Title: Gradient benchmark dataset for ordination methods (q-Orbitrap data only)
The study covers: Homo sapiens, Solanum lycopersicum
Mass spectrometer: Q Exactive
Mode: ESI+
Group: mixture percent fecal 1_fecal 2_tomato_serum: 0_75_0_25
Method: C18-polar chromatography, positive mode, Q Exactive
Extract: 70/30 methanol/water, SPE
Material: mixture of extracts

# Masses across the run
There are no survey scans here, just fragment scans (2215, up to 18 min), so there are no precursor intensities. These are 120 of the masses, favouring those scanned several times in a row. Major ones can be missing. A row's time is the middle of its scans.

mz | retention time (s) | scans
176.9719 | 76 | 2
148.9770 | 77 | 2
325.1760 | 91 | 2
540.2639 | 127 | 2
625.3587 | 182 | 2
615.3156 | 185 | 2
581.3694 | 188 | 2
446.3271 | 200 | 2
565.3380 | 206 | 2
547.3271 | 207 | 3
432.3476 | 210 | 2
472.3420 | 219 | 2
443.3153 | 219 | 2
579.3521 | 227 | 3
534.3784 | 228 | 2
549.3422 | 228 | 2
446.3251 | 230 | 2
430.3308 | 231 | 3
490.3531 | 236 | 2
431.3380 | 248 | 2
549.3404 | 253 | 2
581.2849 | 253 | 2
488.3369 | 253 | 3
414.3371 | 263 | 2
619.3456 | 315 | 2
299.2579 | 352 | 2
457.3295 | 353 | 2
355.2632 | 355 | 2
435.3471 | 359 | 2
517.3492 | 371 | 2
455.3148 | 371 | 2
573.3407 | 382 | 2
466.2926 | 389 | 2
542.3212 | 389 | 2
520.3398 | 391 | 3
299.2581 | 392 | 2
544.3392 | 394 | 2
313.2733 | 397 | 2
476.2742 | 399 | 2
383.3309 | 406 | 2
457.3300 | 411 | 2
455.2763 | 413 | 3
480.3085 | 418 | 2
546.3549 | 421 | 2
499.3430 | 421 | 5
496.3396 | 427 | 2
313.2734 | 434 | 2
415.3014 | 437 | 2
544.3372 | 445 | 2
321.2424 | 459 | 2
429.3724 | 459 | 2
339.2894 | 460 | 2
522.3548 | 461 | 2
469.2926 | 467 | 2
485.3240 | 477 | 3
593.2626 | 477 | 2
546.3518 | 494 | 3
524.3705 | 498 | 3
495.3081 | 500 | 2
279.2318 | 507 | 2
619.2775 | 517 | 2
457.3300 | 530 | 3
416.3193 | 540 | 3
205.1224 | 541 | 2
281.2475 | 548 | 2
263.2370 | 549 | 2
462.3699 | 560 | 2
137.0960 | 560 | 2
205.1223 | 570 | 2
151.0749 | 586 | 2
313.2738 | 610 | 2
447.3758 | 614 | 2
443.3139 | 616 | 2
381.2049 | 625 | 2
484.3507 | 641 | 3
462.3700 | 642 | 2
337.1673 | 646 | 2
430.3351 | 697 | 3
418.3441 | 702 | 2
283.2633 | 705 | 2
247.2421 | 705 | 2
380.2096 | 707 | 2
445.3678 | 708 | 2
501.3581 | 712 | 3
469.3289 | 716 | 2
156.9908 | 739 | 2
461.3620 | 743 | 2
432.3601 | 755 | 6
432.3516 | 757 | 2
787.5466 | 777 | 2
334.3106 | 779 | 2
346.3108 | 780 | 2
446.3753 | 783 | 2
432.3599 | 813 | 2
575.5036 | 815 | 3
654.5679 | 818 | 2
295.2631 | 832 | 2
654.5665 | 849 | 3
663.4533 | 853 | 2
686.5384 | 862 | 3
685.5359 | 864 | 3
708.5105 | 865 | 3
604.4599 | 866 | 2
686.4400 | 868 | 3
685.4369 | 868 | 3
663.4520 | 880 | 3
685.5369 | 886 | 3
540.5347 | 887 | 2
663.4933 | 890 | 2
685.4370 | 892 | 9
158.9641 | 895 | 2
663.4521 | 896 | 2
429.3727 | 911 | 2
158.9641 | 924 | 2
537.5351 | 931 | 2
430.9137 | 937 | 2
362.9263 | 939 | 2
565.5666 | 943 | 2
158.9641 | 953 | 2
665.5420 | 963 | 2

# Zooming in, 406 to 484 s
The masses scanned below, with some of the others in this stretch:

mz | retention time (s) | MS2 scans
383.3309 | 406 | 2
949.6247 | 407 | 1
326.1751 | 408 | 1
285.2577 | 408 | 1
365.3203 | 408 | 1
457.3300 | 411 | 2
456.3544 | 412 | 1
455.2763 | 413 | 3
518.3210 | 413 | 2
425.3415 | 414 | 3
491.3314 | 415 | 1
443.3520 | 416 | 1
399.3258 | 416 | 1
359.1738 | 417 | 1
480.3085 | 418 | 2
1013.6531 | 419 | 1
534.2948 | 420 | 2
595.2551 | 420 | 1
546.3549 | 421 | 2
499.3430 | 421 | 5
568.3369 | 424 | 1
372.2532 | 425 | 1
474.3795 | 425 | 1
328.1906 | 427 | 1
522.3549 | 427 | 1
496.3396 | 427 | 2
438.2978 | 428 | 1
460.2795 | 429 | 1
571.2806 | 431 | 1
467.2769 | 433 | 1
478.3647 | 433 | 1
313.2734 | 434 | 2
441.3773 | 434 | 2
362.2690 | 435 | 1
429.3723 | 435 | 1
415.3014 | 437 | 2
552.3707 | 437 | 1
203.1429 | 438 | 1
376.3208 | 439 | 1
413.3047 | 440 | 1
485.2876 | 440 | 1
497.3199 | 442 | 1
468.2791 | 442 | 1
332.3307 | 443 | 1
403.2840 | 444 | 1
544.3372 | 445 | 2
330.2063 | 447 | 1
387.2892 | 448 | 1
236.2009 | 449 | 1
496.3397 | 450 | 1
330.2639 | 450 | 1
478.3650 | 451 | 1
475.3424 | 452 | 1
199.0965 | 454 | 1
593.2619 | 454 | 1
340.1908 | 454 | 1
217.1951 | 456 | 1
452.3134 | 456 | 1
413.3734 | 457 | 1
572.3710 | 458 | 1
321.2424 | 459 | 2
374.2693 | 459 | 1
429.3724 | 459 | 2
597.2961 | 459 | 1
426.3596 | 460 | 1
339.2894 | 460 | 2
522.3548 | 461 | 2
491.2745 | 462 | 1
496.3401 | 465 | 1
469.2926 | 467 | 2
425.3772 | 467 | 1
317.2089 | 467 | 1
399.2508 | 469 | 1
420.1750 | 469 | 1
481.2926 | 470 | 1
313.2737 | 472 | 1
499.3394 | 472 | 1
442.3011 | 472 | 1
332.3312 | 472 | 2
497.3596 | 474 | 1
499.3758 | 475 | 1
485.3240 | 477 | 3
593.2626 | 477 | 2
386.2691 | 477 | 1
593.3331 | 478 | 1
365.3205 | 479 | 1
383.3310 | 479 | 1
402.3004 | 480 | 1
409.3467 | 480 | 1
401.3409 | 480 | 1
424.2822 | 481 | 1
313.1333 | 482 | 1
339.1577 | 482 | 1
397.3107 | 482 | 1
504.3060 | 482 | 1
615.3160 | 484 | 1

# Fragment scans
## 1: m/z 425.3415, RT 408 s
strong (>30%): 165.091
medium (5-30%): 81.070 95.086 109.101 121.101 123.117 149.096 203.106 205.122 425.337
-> C29H45O2+; most likely C29H44O2 as [M+H]+. No structure assigned. Class: Prenol lipids.
Structure candidates for C29H44O2 [M+H]+, most likely first:
alpha-Tocotrienol, CC(C)=CCCC(C)=CCCC(C)=CCCC1(C)CCc2c(C)c(O)c(C)c(C)c2O1 0.54
C=CC(=C(C)CCC=C(C)CCCC(C)C)C1(C)CCc2c(C)c(O)c(C)c(C)c2O1 0.03
something else 0.43
Peaks:
m/z 81.070 C6H9+
m/z 95.086 C7H11+
m/z 109.101 C8H13+
m/z 121.101 C9H13+
m/z 123.117 C9H15+
m/z 149.096 C10H13O+
m/z 165.091 C10H13O2+
m/z 203.106 C13H15O2+
m/z 205.122 C13H17O2+
m/z 425.337 C29H45O2+ (precursor)

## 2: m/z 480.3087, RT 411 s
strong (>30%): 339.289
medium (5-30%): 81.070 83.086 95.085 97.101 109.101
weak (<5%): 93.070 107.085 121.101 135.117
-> Fragments are those of a lysophosphatidylethanolamine. Mass fits LPE 18:1, C23H46NO7P, as [M+H]+. Double-bond position and branching are not determined.
Peaks:
m/z 81.070 C6H9+
m/z 83.086 C6H11+
m/z 93.070 C7H9+
m/z 95.085 C7H11+
m/z 97.101 C7H13+
m/z 109.101 C8H13+
m/z 121.101 C9H13+
m/z 135.117 C10H15+
m/z 339.289 C21H39O3+

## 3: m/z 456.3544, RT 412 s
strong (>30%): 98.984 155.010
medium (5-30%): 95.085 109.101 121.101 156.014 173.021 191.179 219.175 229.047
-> By mass alone: 121.101 C9H13+, 109.101 C8H13+, 95.085 C7H11+. Formula: undetermined. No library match.

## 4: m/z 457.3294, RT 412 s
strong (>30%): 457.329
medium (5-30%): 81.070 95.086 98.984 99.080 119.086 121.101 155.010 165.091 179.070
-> By mass alone: 165.091 C10H13O2+, 121.101 C9H13+, 119.086 C9H11+, 99.080 C6H11O+, 95.086 C7H11+, 81.070 C6H9+. Formula: undetermined. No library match.

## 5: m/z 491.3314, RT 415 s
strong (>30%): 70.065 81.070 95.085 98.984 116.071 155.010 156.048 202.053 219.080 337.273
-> By mass alone: 116.071 C5H10NO2+, 95.085 C7H11+, 81.070 C6H9+, 70.065 C4H8N+. Commonly read as 70.065 (proline immonium), though other structures fit. Formula: undetermined. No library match.

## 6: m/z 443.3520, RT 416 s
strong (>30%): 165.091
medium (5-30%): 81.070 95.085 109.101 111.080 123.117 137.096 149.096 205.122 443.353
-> Composition C29H47O3+; not identified further. Class: Prenol lipids.
Peaks:
m/z 81.070 C6H9+
m/z 95.085 C7H11+
m/z 109.101 C8H13+
m/z 111.080 C7H11O+
m/z 123.117 C9H15+
m/z 137.096 C9H13O+
m/z 149.096 C10H13O+
m/z 165.091 C10H13O2+
m/z 205.122 C13H17O2+
m/z 443.353 C29H47O3+ (precursor)

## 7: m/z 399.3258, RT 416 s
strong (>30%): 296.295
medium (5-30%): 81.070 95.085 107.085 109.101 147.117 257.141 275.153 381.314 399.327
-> Ion formula probably C27H43O2+. Much of the strong signal is not assigned to this ion.

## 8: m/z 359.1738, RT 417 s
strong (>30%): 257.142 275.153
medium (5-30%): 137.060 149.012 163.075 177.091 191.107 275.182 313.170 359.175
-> Likely metal adduct ion.

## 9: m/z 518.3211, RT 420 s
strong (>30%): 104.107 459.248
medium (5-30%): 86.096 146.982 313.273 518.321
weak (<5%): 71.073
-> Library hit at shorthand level: LPC 16:0 | C24H50NO7P | [M+Na]+. Branching and the place of the chain on the backbone are not determined.
Peaks:
m/z 86.096 C5H12N+
m/z 104.107 C5H14NO+
m/z 146.982 C2H5NaO4P+
m/z 313.273 C19H37O3+
m/z 459.248 C21H41NaO7P+
m/z 518.321 C24H50NNaO7P+ (precursor)

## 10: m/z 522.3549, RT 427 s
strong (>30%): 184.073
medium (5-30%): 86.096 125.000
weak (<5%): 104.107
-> [M+H]+ of LPC 18:1, C26H52NO7P (rule-based lipid annotation). The chain is known only by its carbons and double bonds.
Peaks:
m/z 86.096 C5H12N+
m/z 125.000 C2H6O4P+
m/z 184.073 C5H15NO4P+

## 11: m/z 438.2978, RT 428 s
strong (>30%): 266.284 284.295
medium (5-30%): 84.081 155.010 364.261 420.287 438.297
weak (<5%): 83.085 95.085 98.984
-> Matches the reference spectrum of LPE O-16:1: C21H44NO6P, ion [M+H]+. The chain is known only by its carbons and double bonds.
Peaks:
m/z 83.085 C6H11+
m/z 84.081 C5H10N+
m/z 95.085 C7H11+
m/z 98.984 H4O4P+
m/z 155.010 C3H8O5P+
m/z 266.284 C18H36N+
m/z 284.295 C18H38NO+
m/z 364.261 C18H39NO4P+
m/z 420.287 C21H43NO5P+
m/z 438.297 C21H45NO6P+ (precursor)

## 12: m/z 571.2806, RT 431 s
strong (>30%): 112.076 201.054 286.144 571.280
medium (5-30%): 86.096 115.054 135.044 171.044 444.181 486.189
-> Composition C34H39N2O6+; not identified further. Class: Benzodioxoles.
Peaks:
m/z 86.096 C5H12N+
m/z 112.076 C6H10NO+
m/z 115.054 C9H7+
m/z 135.044 C8H7O2+
m/z 171.044 C11H7O2+
m/z 201.054 C12H9O3+
m/z 286.144 C17H20NO3+
m/z 444.181 C27H26NO5+
m/z 571.280 C34H39N2O6+ (precursor)

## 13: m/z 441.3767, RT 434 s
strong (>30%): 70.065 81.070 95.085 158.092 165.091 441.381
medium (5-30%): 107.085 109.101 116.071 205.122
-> By mass alone: 158.092 C6H12N3O2+, 116.071 C5H10NO2+, 109.101 C8H13+, 107.085 C8H11+, 95.085 C7H11+, 81.070 C6H9+, 70.065 C4H8N+. Commonly read as 70.065 (proline immonium), though other structures fit. Formula: undetermined. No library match.

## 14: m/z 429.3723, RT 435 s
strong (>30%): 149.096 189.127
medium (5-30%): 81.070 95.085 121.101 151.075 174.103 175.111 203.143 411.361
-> Composition C29H49O2+; not identified further.
Peaks:
m/z 81.070 C6H9+
m/z 95.085 C7H11+
m/z 121.101 C9H13+
m/z 149.096 C10H13O+
m/z 151.075 C9H11O2+
m/z 175.111 C12H15O+
m/z 189.127 C13H17O+
m/z 203.143 C14H19O+
m/z 411.361 C29H47O+

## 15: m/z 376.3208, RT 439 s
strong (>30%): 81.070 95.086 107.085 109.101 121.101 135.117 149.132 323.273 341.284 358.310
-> Tentatively CC(CCC(N)=O)C1CCC2C3CCC4CC(O)CCC4(C)C3CCC12C or a related isomer (C24H41NO2, [M+H]+). Class: Steroids and steroid derivatives.
Structure candidates for C24H41NO2 [M+H]+, most likely first:
CC(CCC(N)=O)C1CCC2C3CCC4CC(O)CCC4(C)C3CCC12C 0.19
CC(CCC(N)=O)C1CCC2C3C(O)CC4CCCCC4(C)C3CCC12C 0.13
something else 0.68
Peaks:
m/z 81.070 C6H9+
m/z 95.086 C7H11+
m/z 107.085 C8H11+
m/z 109.101 C8H13+
m/z 121.101 C9H13+
m/z 135.117 C10H15+
m/z 149.132 C11H17+
m/z 323.273 C24H35+
m/z 341.284 C24H37O+
m/z 358.310 C24H40NO+

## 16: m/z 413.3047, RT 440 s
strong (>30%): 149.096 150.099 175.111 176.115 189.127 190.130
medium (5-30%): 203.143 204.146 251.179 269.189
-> By mass alone: 149.096 C10H13O+. Formula: undetermined. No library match.

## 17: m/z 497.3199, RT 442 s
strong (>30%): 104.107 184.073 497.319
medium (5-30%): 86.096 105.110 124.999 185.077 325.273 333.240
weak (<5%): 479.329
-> By mass alone: 104.107 C5H14NO+, 86.096 C5H12N+. Commonly read as 104.107 (choline), though other structures fit. Formula: undetermined. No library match.

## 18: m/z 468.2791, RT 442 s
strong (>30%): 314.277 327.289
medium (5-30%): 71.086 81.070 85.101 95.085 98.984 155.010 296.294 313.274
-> By mass alone: 95.085 C7H11+, 85.101 C6H13+, 81.070 C6H9+, 71.086 C5H11+. Formula: undetermined. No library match.

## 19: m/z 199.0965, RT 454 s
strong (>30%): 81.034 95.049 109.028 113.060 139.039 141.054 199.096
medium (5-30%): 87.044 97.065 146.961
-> C10H15O4+; most likely C10H14O4 as [M+H]+. No structure assigned.
Structure candidates for C10H14O4 [M+H]+, most likely first:
2-[5-(methoxymethyl)furan-2-yl]-1,3-dioxane, COCc1ccc(C2OCCCO2)o1 0.12
something else 0.88
Peaks:
m/z 81.034 C5H5O+
m/z 87.044 C4H7O2+
m/z 95.049 C6H7O+
m/z 97.065 C6H9O+
m/z 109.028 C6H5O2+
m/z 113.060 C6H9O2+
m/z 139.039 C7H7O3+
m/z 141.054 C7H9O3+
m/z 199.096 C10H15O4+ (precursor)

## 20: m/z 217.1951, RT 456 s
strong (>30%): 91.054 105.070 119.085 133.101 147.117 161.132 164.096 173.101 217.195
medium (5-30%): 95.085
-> Composition C16H25+; not identified further. A better scan would help confirm this.
Peaks:
m/z 91.054 C7H7+
m/z 95.085 C7H11+
m/z 105.070 C8H9+
m/z 119.085 C9H11+
m/z 133.101 C10H13+
m/z 147.117 C11H15+
m/z 161.132 C12H17+
m/z 217.195 C16H25+ (precursor)

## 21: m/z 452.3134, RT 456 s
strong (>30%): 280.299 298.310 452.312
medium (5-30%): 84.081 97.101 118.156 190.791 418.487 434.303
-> A weak lead: LPE O-17:1, C22H46NO6P, [M+H]+.
Peaks:
m/z 84.081 C5H10N+
m/z 97.101 C7H13+
m/z 280.299 C19H38N+
m/z 298.310 C19H40NO+
m/z 434.303 C22H45NO5P+
m/z 452.312 C22H47NO6P+ (precursor)

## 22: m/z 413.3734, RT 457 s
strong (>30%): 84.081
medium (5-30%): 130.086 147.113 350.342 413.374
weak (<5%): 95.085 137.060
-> Likely Lys-C18:0, CCCCCCCCCCCCCCCCCC(=O)NC(CCCCN)C(=O)O or a close isomer (C24H48N2O3, [M+H]+). Class: Carboxylic acids and derivatives.
Structure candidates for C24H48N2O3 [M+H]+, most likely first:
Lys-C18:0, CCCCCCCCCCCCCCCCCC(=O)NC(CCCCN)C(=O)O 0.38
2-amino-6-(octadecanoylamino)hexanoic acid, CCCCCCCCCCCCCCCCCC(=O)NCCCCC(N)C(=O)O 0.20
something else 0.42
Peaks:
m/z 84.081 C5H10N+
m/z 130.086 C6H12NO2+
m/z 147.113 C6H15N2O2+
m/z 350.342 C23H44NO+
m/z 413.374 C24H49N2O3+ (precursor)

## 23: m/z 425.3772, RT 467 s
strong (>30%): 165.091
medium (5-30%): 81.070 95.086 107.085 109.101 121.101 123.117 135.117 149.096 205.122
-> Ion formula probably C30H49O+. Much of the strong signal is not assigned to this ion.

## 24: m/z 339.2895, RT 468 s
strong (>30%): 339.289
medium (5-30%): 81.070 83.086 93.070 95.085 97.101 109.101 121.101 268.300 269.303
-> Composition C21H39O3+; not identified further. Class: Glycerolipids.
Peaks:
m/z 81.070 C6H9+
m/z 83.086 C6H11+
m/z 93.070 C7H9+
m/z 95.085 C7H11+
m/z 97.101 C7H13+
m/z 109.101 C8H13+
m/z 121.101 C9H13+
m/z 339.289 C21H39O3+ (precursor)

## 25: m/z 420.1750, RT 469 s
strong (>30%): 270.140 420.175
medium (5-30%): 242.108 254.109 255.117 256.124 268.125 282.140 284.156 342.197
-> Formula candidates: C21H27FN3O3S+ 0.09. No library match.

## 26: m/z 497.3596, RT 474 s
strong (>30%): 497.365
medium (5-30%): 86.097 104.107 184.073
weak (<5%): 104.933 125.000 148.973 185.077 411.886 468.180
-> By mass alone: 104.107 C5H14NO+, 86.097 C5H12N+. Commonly read as 104.107 (choline), though other structures fit. Formula: undetermined. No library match.

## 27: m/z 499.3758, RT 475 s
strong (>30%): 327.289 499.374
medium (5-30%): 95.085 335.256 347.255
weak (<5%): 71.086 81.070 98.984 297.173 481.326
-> Ion formula probably C30H52NaO4+.
Peaks:
m/z 71.086 C5H11+
m/z 81.070 C6H9+
m/z 95.085 C7H11+
m/z 327.289 C20H39O3+
m/z 335.256 C19H36NaO3+
m/z 347.255 C20H36NaO3+
m/z 499.374 C30H52NaO4+ (precursor)

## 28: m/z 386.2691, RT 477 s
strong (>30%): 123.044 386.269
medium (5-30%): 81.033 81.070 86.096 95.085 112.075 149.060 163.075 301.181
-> C24H36NO3+; most likely C24H35NO3 as [M+H]+. No structure assigned.
Structure candidates for C24H35NO3 [M+H]+, most likely first:
O=C(C=CC=CCCCCCCCCc1ccc(O)c(O)c1)N1CCCCC1 (in silico) 0.16
something else 0.84
Peaks:
m/z 81.033 C5H5O+
m/z 81.070 C6H9+
m/z 86.096 C5H12N+
m/z 95.085 C7H11+
m/z 112.075 C6H10NO+
m/z 123.044 C7H7O2+
m/z 149.060 C9H9O2+
m/z 163.075 C10H11O2+
m/z 301.181 C19H25O3+
m/z 386.269 C24H36NO3+ (precursor)

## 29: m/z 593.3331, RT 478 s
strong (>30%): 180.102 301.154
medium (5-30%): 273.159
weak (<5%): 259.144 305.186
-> Composition C33H45N4O6+; not identified further.
Peaks:
m/z 180.102 C10H14NO2+
m/z 273.159 C16H21N2O2+
m/z 301.154 C17H21N2O3+

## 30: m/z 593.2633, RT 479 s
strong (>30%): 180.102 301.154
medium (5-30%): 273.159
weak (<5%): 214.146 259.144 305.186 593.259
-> Ion formula probably C34H38N2NaO6+.
Structure candidates, most likely first:
Piperine, O=C(C=CC=Cc1ccc2c(c1)OCO2)N1CCCCC1 as [2M+Na]+ 0.18
Pipercyclobutanamide A(rel), O=C(C=CC1C(C=Cc2ccc3c(c2)OCO3)C(C(=O)N2CCCCC2)C1c1ccc2c(c1)OCO2)N1CCCCC1 as [M+Na]+ 0.03
something else 0.79
Peaks:
m/z 180.102 C10H14NO2+
m/z 273.159 C16H21N2O2+
m/z 301.154 C17H21N2O3+
m/z 593.259 C34H38N2NaO6+ (precursor)

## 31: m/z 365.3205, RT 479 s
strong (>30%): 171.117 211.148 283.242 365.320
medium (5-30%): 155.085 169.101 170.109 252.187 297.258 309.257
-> Ion formula probably C27H41+.
Peaks:
m/z 155.085 C12H11+
m/z 169.101 C13H13+
m/z 170.109 C13H14+•
m/z 171.117 C13H15+
m/z 211.148 C16H19+
m/z 252.187 C19H24+•
m/z 283.242 C21H31+
m/z 297.258 C22H33+
m/z 309.257 C23H33+
m/z 365.320 C27H41+ (precursor)

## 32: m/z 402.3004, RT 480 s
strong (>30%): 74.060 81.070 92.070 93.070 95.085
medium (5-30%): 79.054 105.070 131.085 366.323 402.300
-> Composition C25H40NO3+; not identified further.
Peaks:
m/z 74.060 C3H8NO+
m/z 79.054 C6H7+
m/z 81.070 C6H9+
m/z 92.070 C3H10NO2+
m/z 93.070 C7H9+
m/z 95.085 C7H11+
m/z 105.070 C8H9+
m/z 131.085 C10H11+
m/z 402.300 C25H40NO3+ (precursor)

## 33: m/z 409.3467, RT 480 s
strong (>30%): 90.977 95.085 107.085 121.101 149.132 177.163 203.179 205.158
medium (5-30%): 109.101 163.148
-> By mass alone: 163.148 C12H19+, 149.132 C11H17+, 121.101 C9H13+, 109.101 C8H13+, 107.085 C8H11+, 95.085 C7H11+. Formula: undetermined. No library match.

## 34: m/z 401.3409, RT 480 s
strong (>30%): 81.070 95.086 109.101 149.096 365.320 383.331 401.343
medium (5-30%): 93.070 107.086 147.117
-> C27H45O2+; most likely C27H44O2 as [M+H]+. No structure assigned.
Peaks:
m/z 81.070 C6H9+
m/z 93.070 C7H9+
m/z 95.086 C7H11+
m/z 107.086 C8H11+
m/z 109.101 C8H13+
m/z 147.117 C11H15+
m/z 149.096 C10H13O+
m/z 365.320 C27H41+
m/z 383.331 C27H43O+
m/z 401.343 C27H45O2+ (precursor)

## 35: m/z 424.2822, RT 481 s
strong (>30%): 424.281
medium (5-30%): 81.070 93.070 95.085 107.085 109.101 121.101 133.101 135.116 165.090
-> Composition C25H39NNaO3+; not identified further. Another ion of the same compound would help confirm this.
Peaks:
m/z 81.070 C6H9+
m/z 93.070 C7H9+
m/z 95.085 C7H11+
m/z 107.085 C8H11+
m/z 109.101 C8H13+
m/z 121.101 C9H13+
m/z 133.101 C10H13+
m/z 135.116 C10H15+
m/z 165.090 C10H13O2+
m/z 424.281 C25H39NNaO3+ (precursor)

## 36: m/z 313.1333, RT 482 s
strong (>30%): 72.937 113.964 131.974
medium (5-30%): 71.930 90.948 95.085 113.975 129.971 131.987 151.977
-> Reads as iron adduct ion (FeC14H27NO3+).

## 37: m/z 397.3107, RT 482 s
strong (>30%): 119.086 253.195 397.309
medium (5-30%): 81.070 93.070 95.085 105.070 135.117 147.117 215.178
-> Composition C27H41O2+; not identified further.
Structure candidates, most likely first:
diosgenin, CC1CCC2(OC1)OC1CC3C4CC=C5CC(O)CCC5(C)C4CCC3(C)C1C2C as [M+H-H2O]+ 0.13
Pseudodiosgenin, CC1=C(CCC(C)CO)OC2CC3C4CC=C5CC(O)CCC5(C)C4CCC3(C)C12 as [M+H-H2O]+ 0.08
C=C(C)CCC1=C(C)C2C(CC3C4CC=C5CC(O)CCC5(C)C4CCC32C)O1 as [M+H]+ 0.08
something else 0.71
Peaks:
m/z 81.070 C6H9+
m/z 93.070 C7H9+
m/z 95.085 C7H11+
m/z 105.070 C8H9+
m/z 119.086 C9H11+
m/z 135.117 C10H15+
m/z 147.117 C11H15+
m/z 215.178 C16H23+
m/z 253.195 C19H25+
m/z 397.309 C27H41O2+ (precursor)

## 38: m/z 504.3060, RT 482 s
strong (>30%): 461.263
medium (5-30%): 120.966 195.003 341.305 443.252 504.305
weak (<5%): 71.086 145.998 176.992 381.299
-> LPE 18:0, C23H48NO7P, [M+Na]+ (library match). The spectrum gives chain length, not branching or attachment site.
Peaks:
m/z 145.998 C2H6NNaO3P+
m/z 176.992 C3H7NaO5P+
m/z 195.003 C3H9NaO6P+
m/z 341.305 C21H41O3+
m/z 443.252 C21H41NaO6P+
m/z 461.263 C21H43NaO7P+
m/z 504.305 C23H48NNaO7P+ (precursor)

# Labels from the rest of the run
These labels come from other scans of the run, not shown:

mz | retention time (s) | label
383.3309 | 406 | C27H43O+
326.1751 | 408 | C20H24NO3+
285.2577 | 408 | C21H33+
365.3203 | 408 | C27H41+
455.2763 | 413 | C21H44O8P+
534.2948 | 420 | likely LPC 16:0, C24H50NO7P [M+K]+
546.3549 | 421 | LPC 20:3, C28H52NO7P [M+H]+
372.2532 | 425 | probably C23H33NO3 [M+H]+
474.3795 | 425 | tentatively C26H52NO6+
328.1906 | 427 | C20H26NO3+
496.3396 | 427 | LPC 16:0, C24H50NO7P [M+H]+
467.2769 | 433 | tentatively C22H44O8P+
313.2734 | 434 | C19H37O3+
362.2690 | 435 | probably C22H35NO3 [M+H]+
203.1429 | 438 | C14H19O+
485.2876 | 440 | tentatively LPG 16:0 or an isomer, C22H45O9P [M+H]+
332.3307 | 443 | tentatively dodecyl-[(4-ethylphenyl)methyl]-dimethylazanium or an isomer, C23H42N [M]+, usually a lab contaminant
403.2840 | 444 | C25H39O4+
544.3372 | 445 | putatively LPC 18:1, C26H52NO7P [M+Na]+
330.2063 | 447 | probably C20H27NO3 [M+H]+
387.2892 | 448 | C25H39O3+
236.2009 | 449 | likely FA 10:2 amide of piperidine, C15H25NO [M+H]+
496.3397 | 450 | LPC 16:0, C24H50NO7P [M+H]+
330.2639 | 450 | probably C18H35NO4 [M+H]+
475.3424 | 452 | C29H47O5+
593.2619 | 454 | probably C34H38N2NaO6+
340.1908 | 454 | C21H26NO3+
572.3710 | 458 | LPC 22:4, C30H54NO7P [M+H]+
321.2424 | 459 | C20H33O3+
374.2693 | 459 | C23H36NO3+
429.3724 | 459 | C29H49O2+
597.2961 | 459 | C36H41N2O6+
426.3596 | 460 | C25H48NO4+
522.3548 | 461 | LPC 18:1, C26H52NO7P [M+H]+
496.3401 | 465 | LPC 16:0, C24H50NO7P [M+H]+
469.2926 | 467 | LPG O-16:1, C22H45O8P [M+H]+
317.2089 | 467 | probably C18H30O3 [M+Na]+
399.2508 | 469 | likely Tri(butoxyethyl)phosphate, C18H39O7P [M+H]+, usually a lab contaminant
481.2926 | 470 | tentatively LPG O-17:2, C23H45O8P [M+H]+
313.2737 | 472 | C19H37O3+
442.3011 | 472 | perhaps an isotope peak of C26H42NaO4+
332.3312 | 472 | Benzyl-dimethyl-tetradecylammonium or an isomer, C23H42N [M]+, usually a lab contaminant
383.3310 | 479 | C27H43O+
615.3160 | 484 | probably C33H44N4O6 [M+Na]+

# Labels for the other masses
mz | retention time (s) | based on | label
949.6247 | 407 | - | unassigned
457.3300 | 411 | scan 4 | unassigned
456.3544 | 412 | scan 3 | unassigned
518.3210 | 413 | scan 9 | putatively LPC 16:0, C24H50NO7P [M+Na]+
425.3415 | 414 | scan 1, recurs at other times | probably C29H44O2 [M+H]+ (perhaps background, or a peak's tail)
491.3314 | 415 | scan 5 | unassigned
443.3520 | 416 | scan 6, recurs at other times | C29H47O3+ (perhaps background, or a peak's tail)
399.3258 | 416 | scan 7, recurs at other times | tentatively C27H43O2+ (the spectrum may be mixed) (perhaps background, or a peak's tail)
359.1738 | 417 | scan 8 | probably a metal adduct ion
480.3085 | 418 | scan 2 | LPE 18:1, C23H46NO7P [M+H]+
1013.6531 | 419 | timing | probably [2M+Na]+ of the molecule that gives 534.2948 (likely LPC 16:0)
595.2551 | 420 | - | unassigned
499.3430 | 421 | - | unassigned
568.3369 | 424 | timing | probably [M+Na]+ of the molecule that gives 546.3549 (LPC 20:3)
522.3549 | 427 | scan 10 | LPC 18:1, C26H52NO7P [M+H]+
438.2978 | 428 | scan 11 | putatively LPE O-16:1, C21H44NO6P [M+H]+
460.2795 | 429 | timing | probably [M+Na]+ of the molecule that gives 438.2978 (putatively LPE O-16:1)
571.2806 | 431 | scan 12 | C34H39N2O6+
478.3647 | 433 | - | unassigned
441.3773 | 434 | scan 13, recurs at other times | unassigned (perhaps background, or a peak's tail)
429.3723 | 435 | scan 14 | C29H49O2+
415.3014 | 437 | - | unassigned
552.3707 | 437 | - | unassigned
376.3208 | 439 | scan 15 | tentatively CC(CCC(N)=O)C1CCC2C3CCC4CC(O)CCC4(C)C3CCC12C or an isomer, C24H41NO2 [M+H]+
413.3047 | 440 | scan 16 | unassigned
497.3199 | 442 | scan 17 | unassigned
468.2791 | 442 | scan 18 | unassigned
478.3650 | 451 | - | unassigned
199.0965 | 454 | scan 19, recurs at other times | probably C10H14O4 [M+H]+ (perhaps background, or a peak's tail)
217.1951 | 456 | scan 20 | probably C16H25+
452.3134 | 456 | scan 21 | tentatively LPE O-17:1, C22H46NO6P [M+H]+
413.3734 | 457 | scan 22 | likely Lys-C18:0 or an isomer, C24H48N2O3 [M+H]+
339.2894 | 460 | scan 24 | C21H39O3+
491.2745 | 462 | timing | probably [M+Na]+ of the molecule that gives 469.2926 (LPG O-16:1)
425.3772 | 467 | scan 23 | tentatively C30H49O+ (the spectrum may be mixed)
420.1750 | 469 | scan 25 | unassigned
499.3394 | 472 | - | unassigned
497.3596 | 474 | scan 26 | unassigned
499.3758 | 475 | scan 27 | tentatively C30H52NaO4+
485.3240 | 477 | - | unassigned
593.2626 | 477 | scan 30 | tentatively C34H38N2NaO6+
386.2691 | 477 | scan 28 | probably C24H35NO3 [M+H]+
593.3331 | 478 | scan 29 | C33H45N4O6+
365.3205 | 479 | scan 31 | tentatively C27H41+
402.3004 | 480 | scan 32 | C25H40NO3+
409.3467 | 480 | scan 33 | unassigned
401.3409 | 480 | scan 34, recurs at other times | probably C27H44O2 [M+H]+ (perhaps background, or a peak's tail)
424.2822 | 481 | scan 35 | probably C25H39NNaO3+
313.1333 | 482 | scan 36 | probably an iron adduct ion
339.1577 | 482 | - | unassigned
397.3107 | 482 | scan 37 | C27H41O2+
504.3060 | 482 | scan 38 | putatively LPE 18:0, C23H48NO7P [M+Na]+

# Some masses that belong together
- At 420 s, 2 masses probably come from one molecule, likely LPC 16:0 (C24H50NO7P): 534.2948 [M+K]+ and 1013.6531 [2M+Na]+.
- At 421 s, 2 masses probably come from one molecule, LPC 20:3 (C28H52NO7P): 546.3549 [M+H]+ and 568.3369 [M+Na]+.
- At 428 s, 2 masses probably come from one molecule, putatively LPE O-16:1 (C21H44NO6P): 438.2978 [M+H]+ and 460.2795 [M+Na]+.
- At 467 s, 2 masses probably come from one molecule, LPG O-16:1 (C22H45O8P): 469.2926 [M+H]+ and 491.2745 [M+Na]+.